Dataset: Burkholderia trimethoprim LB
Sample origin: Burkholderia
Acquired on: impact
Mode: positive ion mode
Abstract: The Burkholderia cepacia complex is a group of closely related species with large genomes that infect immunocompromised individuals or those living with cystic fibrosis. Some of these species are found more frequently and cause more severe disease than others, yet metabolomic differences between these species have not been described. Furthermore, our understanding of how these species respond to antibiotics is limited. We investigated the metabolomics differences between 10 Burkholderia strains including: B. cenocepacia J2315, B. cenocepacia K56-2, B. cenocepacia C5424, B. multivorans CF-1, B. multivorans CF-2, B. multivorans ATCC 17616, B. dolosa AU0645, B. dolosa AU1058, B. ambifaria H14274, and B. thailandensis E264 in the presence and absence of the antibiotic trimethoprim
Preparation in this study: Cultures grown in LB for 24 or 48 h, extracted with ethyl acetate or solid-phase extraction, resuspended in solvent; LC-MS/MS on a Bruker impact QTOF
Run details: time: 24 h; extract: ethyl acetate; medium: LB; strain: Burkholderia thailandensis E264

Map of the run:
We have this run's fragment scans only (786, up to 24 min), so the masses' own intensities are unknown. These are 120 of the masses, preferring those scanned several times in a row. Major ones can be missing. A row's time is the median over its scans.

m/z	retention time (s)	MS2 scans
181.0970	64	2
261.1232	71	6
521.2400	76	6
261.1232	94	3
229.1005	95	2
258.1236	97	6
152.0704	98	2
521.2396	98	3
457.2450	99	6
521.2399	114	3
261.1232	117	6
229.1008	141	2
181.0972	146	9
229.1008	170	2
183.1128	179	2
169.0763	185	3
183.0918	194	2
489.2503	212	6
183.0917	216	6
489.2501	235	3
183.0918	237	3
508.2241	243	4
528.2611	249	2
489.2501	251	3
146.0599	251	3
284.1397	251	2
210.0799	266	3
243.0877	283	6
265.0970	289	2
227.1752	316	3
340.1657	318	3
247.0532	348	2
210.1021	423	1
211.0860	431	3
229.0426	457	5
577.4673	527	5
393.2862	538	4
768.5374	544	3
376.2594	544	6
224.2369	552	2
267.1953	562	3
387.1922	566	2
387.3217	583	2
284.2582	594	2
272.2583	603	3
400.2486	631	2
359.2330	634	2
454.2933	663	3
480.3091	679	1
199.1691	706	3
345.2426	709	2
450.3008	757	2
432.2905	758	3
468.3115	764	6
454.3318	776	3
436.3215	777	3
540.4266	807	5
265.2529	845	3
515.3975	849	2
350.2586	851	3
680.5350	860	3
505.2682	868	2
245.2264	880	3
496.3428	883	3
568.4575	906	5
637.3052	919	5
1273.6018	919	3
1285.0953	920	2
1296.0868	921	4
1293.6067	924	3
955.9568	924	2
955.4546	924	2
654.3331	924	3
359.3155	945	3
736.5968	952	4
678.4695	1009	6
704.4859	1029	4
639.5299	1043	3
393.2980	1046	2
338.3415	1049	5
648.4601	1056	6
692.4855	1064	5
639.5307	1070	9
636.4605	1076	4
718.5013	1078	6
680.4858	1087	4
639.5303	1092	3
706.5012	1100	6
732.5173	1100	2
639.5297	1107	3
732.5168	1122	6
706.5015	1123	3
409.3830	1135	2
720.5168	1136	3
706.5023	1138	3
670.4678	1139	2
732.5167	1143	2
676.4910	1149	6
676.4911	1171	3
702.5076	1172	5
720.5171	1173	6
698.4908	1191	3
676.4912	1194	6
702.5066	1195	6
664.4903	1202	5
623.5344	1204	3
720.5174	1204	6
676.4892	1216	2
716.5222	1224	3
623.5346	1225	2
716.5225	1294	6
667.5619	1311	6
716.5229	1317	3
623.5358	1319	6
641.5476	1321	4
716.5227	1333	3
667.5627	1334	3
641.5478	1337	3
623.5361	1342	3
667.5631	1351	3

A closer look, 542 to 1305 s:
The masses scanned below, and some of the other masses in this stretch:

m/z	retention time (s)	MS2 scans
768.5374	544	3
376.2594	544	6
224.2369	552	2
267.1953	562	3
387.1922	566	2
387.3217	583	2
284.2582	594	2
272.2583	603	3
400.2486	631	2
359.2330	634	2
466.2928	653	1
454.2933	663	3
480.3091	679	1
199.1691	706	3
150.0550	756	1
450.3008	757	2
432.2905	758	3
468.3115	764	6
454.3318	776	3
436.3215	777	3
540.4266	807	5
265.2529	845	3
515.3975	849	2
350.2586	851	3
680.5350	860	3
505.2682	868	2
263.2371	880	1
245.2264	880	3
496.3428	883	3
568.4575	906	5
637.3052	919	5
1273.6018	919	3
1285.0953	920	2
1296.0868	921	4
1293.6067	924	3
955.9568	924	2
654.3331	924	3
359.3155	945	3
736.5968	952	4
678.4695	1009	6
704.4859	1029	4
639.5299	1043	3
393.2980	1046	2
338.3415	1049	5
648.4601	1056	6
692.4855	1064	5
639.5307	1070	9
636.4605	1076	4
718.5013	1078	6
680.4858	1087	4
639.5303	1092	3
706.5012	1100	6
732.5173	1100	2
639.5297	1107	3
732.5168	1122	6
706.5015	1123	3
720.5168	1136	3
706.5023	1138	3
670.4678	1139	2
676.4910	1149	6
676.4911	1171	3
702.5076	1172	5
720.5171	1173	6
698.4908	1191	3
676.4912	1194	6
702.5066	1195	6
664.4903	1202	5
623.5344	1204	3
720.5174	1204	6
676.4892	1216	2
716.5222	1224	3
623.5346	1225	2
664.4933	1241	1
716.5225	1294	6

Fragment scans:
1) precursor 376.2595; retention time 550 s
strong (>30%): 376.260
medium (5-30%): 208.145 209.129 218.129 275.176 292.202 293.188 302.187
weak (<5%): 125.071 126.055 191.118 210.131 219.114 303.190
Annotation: Composition C21H34N3O3+; not identified further. Class: Benzene and substituted derivatives.
Annotated peaks:
125.071 = C6H9N2O+
126.055 = C6H8NO2+
191.118 = C11H15N2O+
208.145 = C11H18N3O+
209.129 = C11H17N2O2+
218.129 = C12H16N3O+
292.202 = C16H26N3O2+
293.188 = C19H23N3+•
302.187 = C17H24N3O2+
376.260 = C21H34N3O3+ precursor

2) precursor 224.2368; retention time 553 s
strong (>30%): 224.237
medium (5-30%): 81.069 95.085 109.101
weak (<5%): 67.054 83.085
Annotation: Composition C15H30N+; not identified further.
Annotated peaks:
67.054 = C5H7+
81.069 = C6H9+
83.085 = C6H11+
95.085 = C7H11+
109.101 = C8H13+
224.237 = C15H30N+ precursor

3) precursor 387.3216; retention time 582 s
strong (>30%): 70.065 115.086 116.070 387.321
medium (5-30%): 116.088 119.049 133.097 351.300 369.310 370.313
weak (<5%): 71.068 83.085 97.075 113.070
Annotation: Formula C21H42N2O4, ion [M+H]+. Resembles 3-hydroxyhexadecanoyl ornithine (CCCCCCCCCCCCCC(O)CC(=O)NC(CCCN)C(=O)O) but not peak for peak; possibly an isomer. Chain isomers are possible.
Annotated peaks:
70.065 = C4H8N+
83.085 = C6H11+
113.070 = C5H9N2O+
115.086 = C5H11N2O+
116.070 = C5H10NO2+
133.097 = C5H13N2O2+
351.300 = C21H39N2O2+
369.310 = C21H41N2O3+
387.321 = C21H43N2O4+ precursor

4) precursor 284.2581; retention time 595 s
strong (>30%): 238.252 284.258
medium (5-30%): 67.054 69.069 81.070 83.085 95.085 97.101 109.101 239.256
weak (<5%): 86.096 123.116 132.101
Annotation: C17H34NO2+; most likely C17H33NO2 as [M+H]+. No structure assigned.
Ranked candidates for C17H33NO2 [M+H]+:
CCCCCCCCCCCC1CCCC(C(=O)O)N1 (in silico): 9%
CCCCCCC=CCCCCCCCC(N)C(=O)O (in silico): 8%
5-dodecylpyrrolidine-2-carboxylic acid, CCCCCCCCCCCCC1CCC(C(=O)O)N1: 8%
other: 75%
Annotated peaks:
67.054 = C5H7+
69.069 = C5H9+
81.070 = C6H9+
83.085 = C6H11+
95.085 = C7H11+
97.101 = C7H13+
109.101 = C8H13+
123.116 = C9H15+
238.252 = C16H32N+
284.258 = C17H34NO2+ precursor

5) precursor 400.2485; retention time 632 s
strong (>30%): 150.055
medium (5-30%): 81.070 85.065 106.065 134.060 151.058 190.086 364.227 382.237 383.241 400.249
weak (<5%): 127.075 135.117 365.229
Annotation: C24H34NO4+; most likely C24H33NO4 as [M+H]+. No structure assigned.
Ranked candidates for C24H33NO4 [M+H]+:
CC(=CCCC(C)=CCc1cc(C(=O)O)ccc1N)CCC=C(C)CCC(=O)O (in silico): 17%
other: 83%
Annotated peaks:
81.070 = C6H9+
85.065 = C5H9O+
106.065 = C7H8N+
134.060 = C8H8NO+
150.055 = C8H8NO2+
190.086 = C11H12NO2+
364.227 = C24H30NO2+
382.237 = C24H32NO3+
400.249 = C24H34NO4+ precursor

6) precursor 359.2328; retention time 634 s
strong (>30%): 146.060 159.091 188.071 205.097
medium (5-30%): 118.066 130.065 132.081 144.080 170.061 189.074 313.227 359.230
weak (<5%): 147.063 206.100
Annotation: C21H30N2O3, seen as [M+H]+. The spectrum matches C10:0 N-Acyl Tryptophan, CCCCCCCCCC(=O)NC(Cc1c[nH]c2ccccc12)C(=O)O (MSI level 2).
Annotated peaks:
118.066 = C8H8N+ (*c1c[nH]c2ccccc12)
130.065 = C9H8N+ indolylmethyl (quinolinium)
132.081 = C9H10N+ (*Cc1c[nH]c2ccccc12)
144.080 = C10H10N+
146.060 = C9H8NO+
159.091 = C10H11N2+ tryptophan immonium
188.071 = C11H10NO2+ (*C(Cc1c[nH]c2ccccc12)C(=O)O)
205.097 = C11H13N2O2+ (*NC(Cc1c[nH]c2ccccc12)C(=O)O)
313.227 = C20H29N2O+
359.230 = C21H31N2O3+ precursor

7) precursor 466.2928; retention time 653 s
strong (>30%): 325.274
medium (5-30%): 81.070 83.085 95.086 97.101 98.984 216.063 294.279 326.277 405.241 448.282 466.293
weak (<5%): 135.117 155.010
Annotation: LPE 17:1, C22H44NO7P, [M+H]+; lysophosphatidylethanolamine by its class-specific fragments. Double-bond position and branching are not determined.
Annotated peaks:
81.070 = C6H9+
83.085 = C6H11+
95.086 = C7H11+
97.101 = C7H13+
98.984 = H4O4P+
135.117 = C10H15+
155.010 = C3H8O5P+
216.063 = C5H15NO6P+
294.279 = C19H36NO+
325.274 = C20H37O3+
405.241 = C20H38O6P+
448.282 = C22H43NO6P+
466.293 = C22H45NO7P+ precursor

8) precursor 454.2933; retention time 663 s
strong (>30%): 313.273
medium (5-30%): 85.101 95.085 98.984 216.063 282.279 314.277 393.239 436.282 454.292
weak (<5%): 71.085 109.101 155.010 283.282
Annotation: Level 3: LPE 16:0 | C21H44NO7P | [M+H]+. Branching and the place of the chain on the backbone are not determined.
Annotated peaks:
71.085 = C5H11+
85.101 = C6H13+
95.085 = C7H11+
98.984 = H4O4P+
155.010 = C3H8O5P+
216.063 = C5H15NO6P+
282.279 = C18H36NO+
313.273 = C19H37O3+
393.239 = C19H38O6P+
436.282 = C21H43NO6P+
454.292 = C21H45NO7P+ precursor

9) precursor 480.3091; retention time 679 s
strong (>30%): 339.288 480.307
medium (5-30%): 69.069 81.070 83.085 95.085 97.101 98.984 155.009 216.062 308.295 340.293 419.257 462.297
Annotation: lysophosphatidylethanolamine; LPE 18:1; C23H46NO7P; [M+H]+.
Annotated peaks:
69.069 = C5H9+
81.070 = C6H9+
83.085 = C6H11+
95.085 = C7H11+
97.101 = C7H13+
98.984 = H4O4P+
155.009 = C3H8O5P+
216.062 = C5H15NO6P+
308.295 = C20H38NO+
339.288 = C21H39O3+
462.297 = C23H45NO6P+
480.307 = C23H47NO7P+ precursor

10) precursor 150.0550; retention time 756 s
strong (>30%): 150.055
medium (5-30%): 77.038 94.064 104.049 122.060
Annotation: Composition C8H8NO2+; not identified further.
Annotated peaks:
77.038 = C6H5+
94.064 = C6H8N+
104.049 = C7H6N+
122.060 = C7H8NO+
150.055 = C8H8NO2+ precursor

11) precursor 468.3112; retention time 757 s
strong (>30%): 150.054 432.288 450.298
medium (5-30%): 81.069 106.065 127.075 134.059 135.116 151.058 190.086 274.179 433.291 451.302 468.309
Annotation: Composition C29H42NO4+; not identified further.
Annotated peaks:
81.069 = C6H9+
106.065 = C7H8N+
127.075 = C7H11O2+
134.059 = C8H8NO+
135.116 = C10H15+
150.054 = C8H8NO2+
190.086 = C11H12NO2+
274.179 = C17H24NO2+
432.288 = C29H38NO2+
450.298 = C29H40NO3+
468.309 = C29H42NO4+ precursor

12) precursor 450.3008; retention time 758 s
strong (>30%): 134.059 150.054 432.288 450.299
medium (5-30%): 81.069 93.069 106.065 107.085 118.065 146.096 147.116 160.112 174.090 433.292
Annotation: Ion formula probably C29H40NO3+.
Annotated peaks:
81.069 = C6H9+
93.069 = C7H9+
106.065 = C7H8N+
107.085 = C8H11+
118.065 = C8H8N+
134.059 = C8H8NO+
146.096 = C10H12N+
147.116 = C11H15+
150.054 = C8H8NO2+
160.112 = C11H14N+
174.090 = C11H12NO+
432.288 = C29H38NO2+
450.299 = C29H40NO3+ precursor

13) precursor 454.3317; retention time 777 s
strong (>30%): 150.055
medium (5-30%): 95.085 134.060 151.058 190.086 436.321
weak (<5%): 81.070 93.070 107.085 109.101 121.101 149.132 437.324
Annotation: Composition C29H44NO3+; not identified further.
Annotated peaks:
81.070 = C6H9+
93.070 = C7H9+
95.085 = C7H11+
107.085 = C8H11+
121.101 = C9H13+
134.060 = C8H8NO+
150.055 = C8H8NO2+
190.086 = C11H12NO2+
436.321 = C29H42NO2+

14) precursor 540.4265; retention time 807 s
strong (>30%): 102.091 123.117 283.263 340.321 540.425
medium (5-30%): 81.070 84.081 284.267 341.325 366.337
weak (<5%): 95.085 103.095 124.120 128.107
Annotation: C31H58NO6+; most likely C31H57NO6 as [M+H]+. No structure assigned.
Ranked candidates for C31H57NO6 [M+H]+:
CCCCCCCCCCCCCCCC(=O)OCCN1C(C)(C)CC(OC(=O)CCC(=O)O)CC1(C)C (in silico): 23%
other: 77%
Annotated peaks:
81.070 = C6H9+
84.081 = C5H10N+
95.085 = C7H11+
102.091 = C5H12NO+
123.117 = C9H15+
128.107 = C7H14NO+
283.263 = C18H35O2+
340.321 = C21H42NO2+
540.425 = C31H58NO6+ precursor

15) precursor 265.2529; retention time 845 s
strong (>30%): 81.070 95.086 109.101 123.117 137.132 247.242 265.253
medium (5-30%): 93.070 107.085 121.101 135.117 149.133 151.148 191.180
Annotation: Composition C18H33O+; not identified further.
Annotated peaks:
81.070 = C6H9+
93.070 = C7H9+
95.086 = C7H11+
107.085 = C8H11+
109.101 = C8H13+
121.101 = C9H13+
123.117 = C9H15+
135.117 = C10H15+
137.132 = C10H17+
149.133 = C11H17+
151.148 = C11H19+
191.180 = C14H23+
247.242 = C18H31+
265.253 = C18H33O+ precursor

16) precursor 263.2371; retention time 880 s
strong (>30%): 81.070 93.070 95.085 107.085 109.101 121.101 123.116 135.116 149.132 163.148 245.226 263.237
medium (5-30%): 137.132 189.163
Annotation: Composition C18H31O+; not identified further.
Ranked candidates for C18H30O [M+H]+:
CC(=O)CCC1(C)C(C)CC=C2C1CCCC2(C)C: 9%
CC1(C)CCCC2(C)C1CCC1(C)CC(=O)CCC12: 8%
C=C1CCC2C(C)(C)CCCC2(C)C1CCC(C)=O: 4%
other: 79%
Annotated peaks:
81.070 = C6H9+
93.070 = C7H9+
95.085 = C7H11+
107.085 = C8H11+
109.101 = C8H13+
121.101 = C9H13+
123.116 = C9H15+
135.116 = C10H15+
137.132 = C10H17+
149.132 = C11H17+
163.148 = C12H19+
189.163 = C14H21+
245.226 = C18H29+
263.237 = C18H31O+ precursor

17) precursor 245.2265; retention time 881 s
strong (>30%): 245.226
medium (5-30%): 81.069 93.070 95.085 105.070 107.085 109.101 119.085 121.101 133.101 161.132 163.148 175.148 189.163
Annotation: Formula only (level 4): ion C18H29+; adduct uncertain.
Annotated peaks:
81.069 = C6H9+
93.070 = C7H9+
95.085 = C7H11+
105.070 = C8H9+
107.085 = C8H11+
109.101 = C8H13+
119.085 = C9H11+
121.101 = C9H13+
133.101 = C10H13+
161.132 = C12H17+
163.148 = C12H19+
175.148 = C13H19+
189.163 = C14H21+
245.226 = C18H29+ precursor

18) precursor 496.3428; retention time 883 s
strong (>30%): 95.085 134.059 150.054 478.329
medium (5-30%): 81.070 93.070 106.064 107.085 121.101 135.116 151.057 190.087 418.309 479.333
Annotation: Ion formula probably C31H46NO4+.
Annotated peaks:
81.070 = C6H9+
93.070 = C7H9+
95.085 = C7H11+
106.064 = C7H8N+
107.085 = C8H11+
121.101 = C9H13+
134.059 = C8H8NO+
135.116 = C10H15+
150.054 = C8H8NO2+
418.309 = C29H40NO+
478.329 = C31H44NO3+

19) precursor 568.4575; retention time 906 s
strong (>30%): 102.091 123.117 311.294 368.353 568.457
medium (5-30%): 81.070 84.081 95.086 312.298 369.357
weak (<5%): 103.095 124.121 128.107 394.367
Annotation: C33H62NO6+; most likely C33H61NO6 as [M+H]+. No structure assigned.
Ranked candidates for C33H61NO6 [M+H]+:
CCCCCCCCCCCCCCCCCC(=O)OCCN1C(C)(C)CC(OC(=O)CCC(=O)O)CC1(C)C (in silico): 22%
other: 78%
Annotated peaks:
81.070 = C6H9+
84.081 = C5H10N+
95.086 = C7H11+
102.091 = C5H12NO+
123.117 = C9H15+
128.107 = C7H14NO+
311.294 = C20H39O2+
368.353 = C23H46NO2+
394.367 = C25H48NO2+
568.457 = C33H62NO6+ precursor

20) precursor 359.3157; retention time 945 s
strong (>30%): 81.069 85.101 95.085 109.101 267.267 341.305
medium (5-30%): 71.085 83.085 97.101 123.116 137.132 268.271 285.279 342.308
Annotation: MG 18:0, C21H42O4, [M+H]+ (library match).
Annotated peaks:
71.085 = C5H11+
81.069 = C6H9+
83.085 = C6H11+
85.101 = C6H13+
95.085 = C7H11+
97.101 = C7H13+
109.101 = C8H13+
123.116 = C9H15+
137.132 = C10H17+
267.267 = C18H35O+
285.279 = C18H37O2+
341.305 = C21H41O3+

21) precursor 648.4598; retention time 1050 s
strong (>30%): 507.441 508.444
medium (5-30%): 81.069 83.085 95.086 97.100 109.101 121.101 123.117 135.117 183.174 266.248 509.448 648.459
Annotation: Level 3: PE 29:1 | C34H66NO8P | [M+H]+.
Annotated peaks:
81.069 = C6H9+
83.085 = C6H11+
95.086 = C7H11+
97.100 = C7H13+
109.101 = C8H13+
121.101 = C9H13+
123.117 = C9H15+
135.117 = C10H15+
183.174 = C12H23O+
266.248 = C17H32NO+
507.441 = C32H59O4+
648.459 = C34H67NO8P+ precursor

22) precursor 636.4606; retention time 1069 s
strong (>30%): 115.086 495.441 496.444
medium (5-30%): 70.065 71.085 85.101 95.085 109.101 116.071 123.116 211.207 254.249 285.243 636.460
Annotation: [M+H]+ of PE 28:0, C33H66NO8P (rule-based lipid annotation).
Annotated peaks:
70.065 = C4H8N+
71.085 = C5H11+
85.101 = C6H13+
95.085 = C7H11+
109.101 = C8H13+
116.071 = C5H10NO2+
123.116 = C9H15+
495.441 = C31H59O4+
636.460 = C33H67NO8P+ precursor

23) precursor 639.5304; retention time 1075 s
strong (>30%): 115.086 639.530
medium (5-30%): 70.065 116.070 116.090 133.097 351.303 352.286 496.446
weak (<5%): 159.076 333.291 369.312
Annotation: C37H71N2O6+; most likely C37H70N2O6 as [M+H]+. No structure assigned.
Annotated peaks:
70.065 = C4H8N+
115.086 = C5H11N2O+
116.070 = C5H10NO2+
133.097 = C5H13N2O2+
159.076 = C6H11N2O3+
351.303 = C26H39+
639.530 = C37H71N2O6+ precursor

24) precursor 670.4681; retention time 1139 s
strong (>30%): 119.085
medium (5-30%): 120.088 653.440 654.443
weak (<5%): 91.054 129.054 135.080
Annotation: Ion formula probably C40H64NO7+.
Annotated peaks:
119.085 = C9H11+
653.440 = C40H61O7+

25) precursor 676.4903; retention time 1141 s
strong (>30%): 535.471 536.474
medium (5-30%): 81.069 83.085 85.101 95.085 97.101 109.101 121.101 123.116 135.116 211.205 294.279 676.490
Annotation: [M+H]+ of PE 31:1, C36H70NO8P (rule-based lipid annotation). Sum composition; the individual chains are not resolved.
Annotated peaks:
81.069 = C6H9+
83.085 = C6H11+
85.101 = C6H13+
95.085 = C7H11+
97.101 = C7H13+
109.101 = C8H13+
121.101 = C9H13+
123.116 = C9H15+
135.116 = C10H15+
211.205 = C14H27O+
294.279 = C19H36NO+
535.471 = C34H63O4+
676.490 = C36H71NO8P+ precursor

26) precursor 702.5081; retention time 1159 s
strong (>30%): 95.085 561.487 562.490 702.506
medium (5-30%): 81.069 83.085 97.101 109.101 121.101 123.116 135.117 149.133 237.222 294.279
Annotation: [M+H]+ of PE 33:2, C38H72NO8P (rule-based lipid annotation).
Annotated peaks:
81.069 = C6H9+
83.085 = C6H11+
95.085 = C7H11+
97.101 = C7H13+
109.101 = C8H13+
121.101 = C9H13+
123.116 = C9H15+
135.117 = C10H15+
149.133 = C11H17+
237.222 = C16H29O+
294.279 = C19H36NO+
561.487 = C36H65O4+
702.506 = C38H73NO8P+ precursor

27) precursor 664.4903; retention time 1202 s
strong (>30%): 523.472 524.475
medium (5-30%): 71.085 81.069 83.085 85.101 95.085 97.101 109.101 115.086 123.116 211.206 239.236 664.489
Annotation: PE 30:0, C35H70NO8P, [M+H]+; phosphatidylethanolamine by its class-specific fragments. Only the total of carbons and double bonds is known.
Annotated peaks:
71.085 = C5H11+
81.069 = C6H9+
83.085 = C6H11+
85.101 = C6H13+
95.085 = C7H11+
97.101 = C7H13+
109.101 = C8H13+
123.116 = C9H15+
211.206 = C14H27O+
239.236 = C16H31O+
523.472 = C33H63O4+
664.489 = C35H71NO8P+ precursor

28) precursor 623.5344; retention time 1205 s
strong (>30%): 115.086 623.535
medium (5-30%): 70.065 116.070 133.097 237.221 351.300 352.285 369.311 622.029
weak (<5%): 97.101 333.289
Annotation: C37H71N2O5+; most likely C37H70N2O5 as [M+H]+. No structure assigned. Class: Carboxylic acids and derivatives.
Ranked candidates for C37H70N2O5 [M+H]+:
CCCCCCC=CCCCCCCCC(=O)OC(CCCCCCCCCCCCC)CC(=O)NC(CCCN)C(=O)O (in silico): 12%
CCCCCCC=CCCCCCCCC(=O)OC(CCCCCCCC)CCCCCCC(=O)NC(CCCN)C(=O)O: 10%
CCCCCCC=CCCCCCCCC(=O)OC(CCCCCCC)CCCCCCCC(=O)NC(CCCN)C(=O)O (in silico): 3%
other: 75%
Annotated peaks:
70.065 = C4H8N+
97.101 = C7H13+
115.086 = C5H11N2O+
116.070 = C5H10NO2+
133.097 = C5H13N2O2+
237.221 = C16H29O+
333.289 = C21H37N2O+
351.300 = C21H39N2O2+
369.311 = C21H41N2O3+
623.535 = C37H71N2O5+ precursor

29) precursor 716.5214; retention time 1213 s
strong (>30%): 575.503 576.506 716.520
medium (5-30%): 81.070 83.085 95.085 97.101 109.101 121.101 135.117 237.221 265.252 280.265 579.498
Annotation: Level 3: PE 34:2 | C39H74NO8P | [M+H]+. Only the total of carbons and double bonds is known.
Annotated peaks:
81.070 = C6H9+
83.085 = C6H11+
95.085 = C7H11+
97.101 = C7H13+
109.101 = C8H13+
121.101 = C9H13+
135.117 = C10H15+
237.221 = C16H29O+
265.252 = C18H33O+
575.503 = C37H67O4+
579.498 = C36H67O5+
716.520 = C39H75NO8P+ precursor

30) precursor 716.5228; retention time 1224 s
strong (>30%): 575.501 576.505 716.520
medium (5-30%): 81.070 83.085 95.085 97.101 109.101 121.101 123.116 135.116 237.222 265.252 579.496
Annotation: [M+H]+ of PE 34:2, C39H74NO8P (rule-based lipid annotation). Only the total of carbons and double bonds is known.
Annotated peaks:
81.070 = C6H9+
83.085 = C6H11+
95.085 = C7H11+
97.101 = C7H13+
109.101 = C8H13+
121.101 = C9H13+
123.116 = C9H15+
135.116 = C10H15+
237.222 = C16H29O+
265.252 = C18H33O+
575.501 = C37H67O4+
579.496 = C36H67O5+
716.520 = C39H75NO8P+ precursor

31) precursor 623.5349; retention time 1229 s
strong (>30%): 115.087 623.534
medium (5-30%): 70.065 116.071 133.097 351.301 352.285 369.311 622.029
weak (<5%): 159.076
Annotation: C37H71N2O5+; most likely C37H70N2O5 as [M+H]+. No structure assigned.
Ranked candidates for C37H70N2O5 [M+H]+:
CCCCCCC=CCCCCCCCC(=O)OC(CCCCCCCCCCCCC)CC(=O)NC(CCCN)C(=O)O (in silico): 12%
CCCCCCC=CCCCCCCCC(=O)OC(CCCCCCCC)CCCCCCC(=O)NC(CCCN)C(=O)O: 10%
CCCCCCC=CCCCCCCCC(=O)OC(CCCCCCC)CCCCCCCC(=O)NC(CCCN)C(=O)O (in silico): 3%
other: 75%
Annotated peaks:
70.065 = C4H8N+
115.087 = C5H11N2O+
116.071 = C5H10NO2+
133.097 = C5H13N2O2+
159.076 = C6H11N2O3+
351.301 = C21H39N2O2+
369.311 = C21H41N2O3+
623.534 = C37H71N2O5+ precursor

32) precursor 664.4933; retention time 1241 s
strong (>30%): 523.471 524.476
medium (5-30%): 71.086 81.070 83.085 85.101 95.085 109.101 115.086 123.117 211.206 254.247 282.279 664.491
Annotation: Lipid: PE 30:0 (C35H70NO8P, [M+H]+).
Annotated peaks:
71.086 = C5H11+
81.070 = C6H9+
83.085 = C6H11+
85.101 = C6H13+
95.085 = C7H11+
109.101 = C8H13+
123.117 = C9H15+
211.206 = C14H27O+
254.247 = C16H32NO+
282.279 = C18H36NO+
523.471 = C33H63O4+
664.491 = C35H71NO8P+ precursor

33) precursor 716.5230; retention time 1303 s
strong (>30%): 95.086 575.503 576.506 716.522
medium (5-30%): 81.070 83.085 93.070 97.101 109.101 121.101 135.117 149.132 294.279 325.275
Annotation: Level 3: PE 34:2 | C39H74NO8P | [M+H]+.
Annotated peaks:
81.070 = C6H9+
83.085 = C6H11+
93.070 = C7H9+
95.086 = C7H11+
97.101 = C7H13+
109.101 = C8H13+
121.101 = C9H13+
135.117 = C10H15+
149.132 = C11H17+
294.279 = C19H36NO+
325.275 = C23H35N+•
575.503 = C37H67O4+
716.522 = C39H75NO8P+ precursor

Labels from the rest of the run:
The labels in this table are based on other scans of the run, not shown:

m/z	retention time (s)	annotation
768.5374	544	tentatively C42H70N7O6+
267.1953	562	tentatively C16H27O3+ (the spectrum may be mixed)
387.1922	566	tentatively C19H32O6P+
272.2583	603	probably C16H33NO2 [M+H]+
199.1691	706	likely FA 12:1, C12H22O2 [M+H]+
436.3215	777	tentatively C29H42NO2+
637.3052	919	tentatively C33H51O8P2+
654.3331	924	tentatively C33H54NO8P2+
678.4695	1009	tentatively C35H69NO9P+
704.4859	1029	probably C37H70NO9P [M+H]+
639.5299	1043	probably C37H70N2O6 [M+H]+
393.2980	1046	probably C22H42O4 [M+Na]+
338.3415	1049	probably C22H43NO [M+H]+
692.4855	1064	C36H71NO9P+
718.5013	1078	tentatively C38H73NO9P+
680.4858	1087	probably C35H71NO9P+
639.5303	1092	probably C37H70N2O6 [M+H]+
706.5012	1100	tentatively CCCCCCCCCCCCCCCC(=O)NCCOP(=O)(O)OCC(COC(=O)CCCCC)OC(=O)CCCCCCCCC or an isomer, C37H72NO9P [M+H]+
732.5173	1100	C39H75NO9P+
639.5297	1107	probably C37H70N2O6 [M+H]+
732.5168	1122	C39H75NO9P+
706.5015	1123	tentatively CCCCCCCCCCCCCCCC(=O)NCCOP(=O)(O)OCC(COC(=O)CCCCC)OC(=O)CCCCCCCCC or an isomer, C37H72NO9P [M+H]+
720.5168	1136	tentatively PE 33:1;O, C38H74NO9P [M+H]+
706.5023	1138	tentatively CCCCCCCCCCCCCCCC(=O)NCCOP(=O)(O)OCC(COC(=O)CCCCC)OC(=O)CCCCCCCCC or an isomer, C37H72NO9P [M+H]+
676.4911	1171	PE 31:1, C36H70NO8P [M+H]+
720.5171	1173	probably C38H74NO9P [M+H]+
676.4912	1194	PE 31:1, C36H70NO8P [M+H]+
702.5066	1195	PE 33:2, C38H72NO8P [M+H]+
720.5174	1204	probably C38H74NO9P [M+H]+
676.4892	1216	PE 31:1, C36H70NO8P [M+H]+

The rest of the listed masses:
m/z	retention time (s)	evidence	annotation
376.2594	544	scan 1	C21H34N3O3+
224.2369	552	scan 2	C15H30N+
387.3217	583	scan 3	tentatively 3-hydroxyhexadecanoyl ornithine or an isomer, C21H42N2O4 [M+H]+
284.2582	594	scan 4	probably C17H33NO2 [M+H]+
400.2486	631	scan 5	probably C24H33NO4 [M+H]+
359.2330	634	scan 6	putatively C10:0 N-Acyl Tryptophan, C21H30N2O3 [M+H]+
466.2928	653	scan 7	LPE 17:1, C22H44NO7P [M+H]+
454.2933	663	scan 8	LPE 16:0, C21H44NO7P [M+H]+
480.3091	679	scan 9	LPE 18:1, C23H46NO7P [M+H]+
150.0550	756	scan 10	C8H8NO2+
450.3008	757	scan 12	tentatively C29H40NO3+
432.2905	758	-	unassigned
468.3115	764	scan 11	C29H42NO4+
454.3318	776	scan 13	C29H44NO3+
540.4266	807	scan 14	probably C31H57NO6 [M+H]+
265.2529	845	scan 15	C18H33O+
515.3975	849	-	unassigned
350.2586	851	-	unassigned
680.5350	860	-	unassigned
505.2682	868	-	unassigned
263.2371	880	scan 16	C18H31O+
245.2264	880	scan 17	C18H29+
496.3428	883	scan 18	tentatively C31H46NO4+
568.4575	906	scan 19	probably C33H61NO6 [M+H]+
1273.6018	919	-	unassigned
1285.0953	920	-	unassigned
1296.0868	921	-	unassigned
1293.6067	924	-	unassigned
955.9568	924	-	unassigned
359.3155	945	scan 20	putatively MG 18:0, C21H42O4 [M+H]+
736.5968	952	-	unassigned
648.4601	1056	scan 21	PE 29:1, C34H66NO8P [M+H]+
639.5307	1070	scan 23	probably C37H70N2O6 [M+H]+
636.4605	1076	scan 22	PE 28:0, C33H66NO8P [M+H]+
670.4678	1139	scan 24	tentatively C40H64NO7+
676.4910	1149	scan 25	PE 31:1, C36H70NO8P [M+H]+
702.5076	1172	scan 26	PE 33:2, C38H72NO8P [M+H]+
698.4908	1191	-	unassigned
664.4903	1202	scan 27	PE 30:0, C35H70NO8P [M+H]+
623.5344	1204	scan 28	probably C37H70N2O5 [M+H]+
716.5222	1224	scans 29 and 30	PE 34:2, C39H74NO8P [M+H]+
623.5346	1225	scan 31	probably C37H70N2O5 [M+H]+
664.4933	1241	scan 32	PE 30:0, C35H70NO8P [M+H]+
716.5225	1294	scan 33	PE 34:2, C39H74NO8P [M+H]+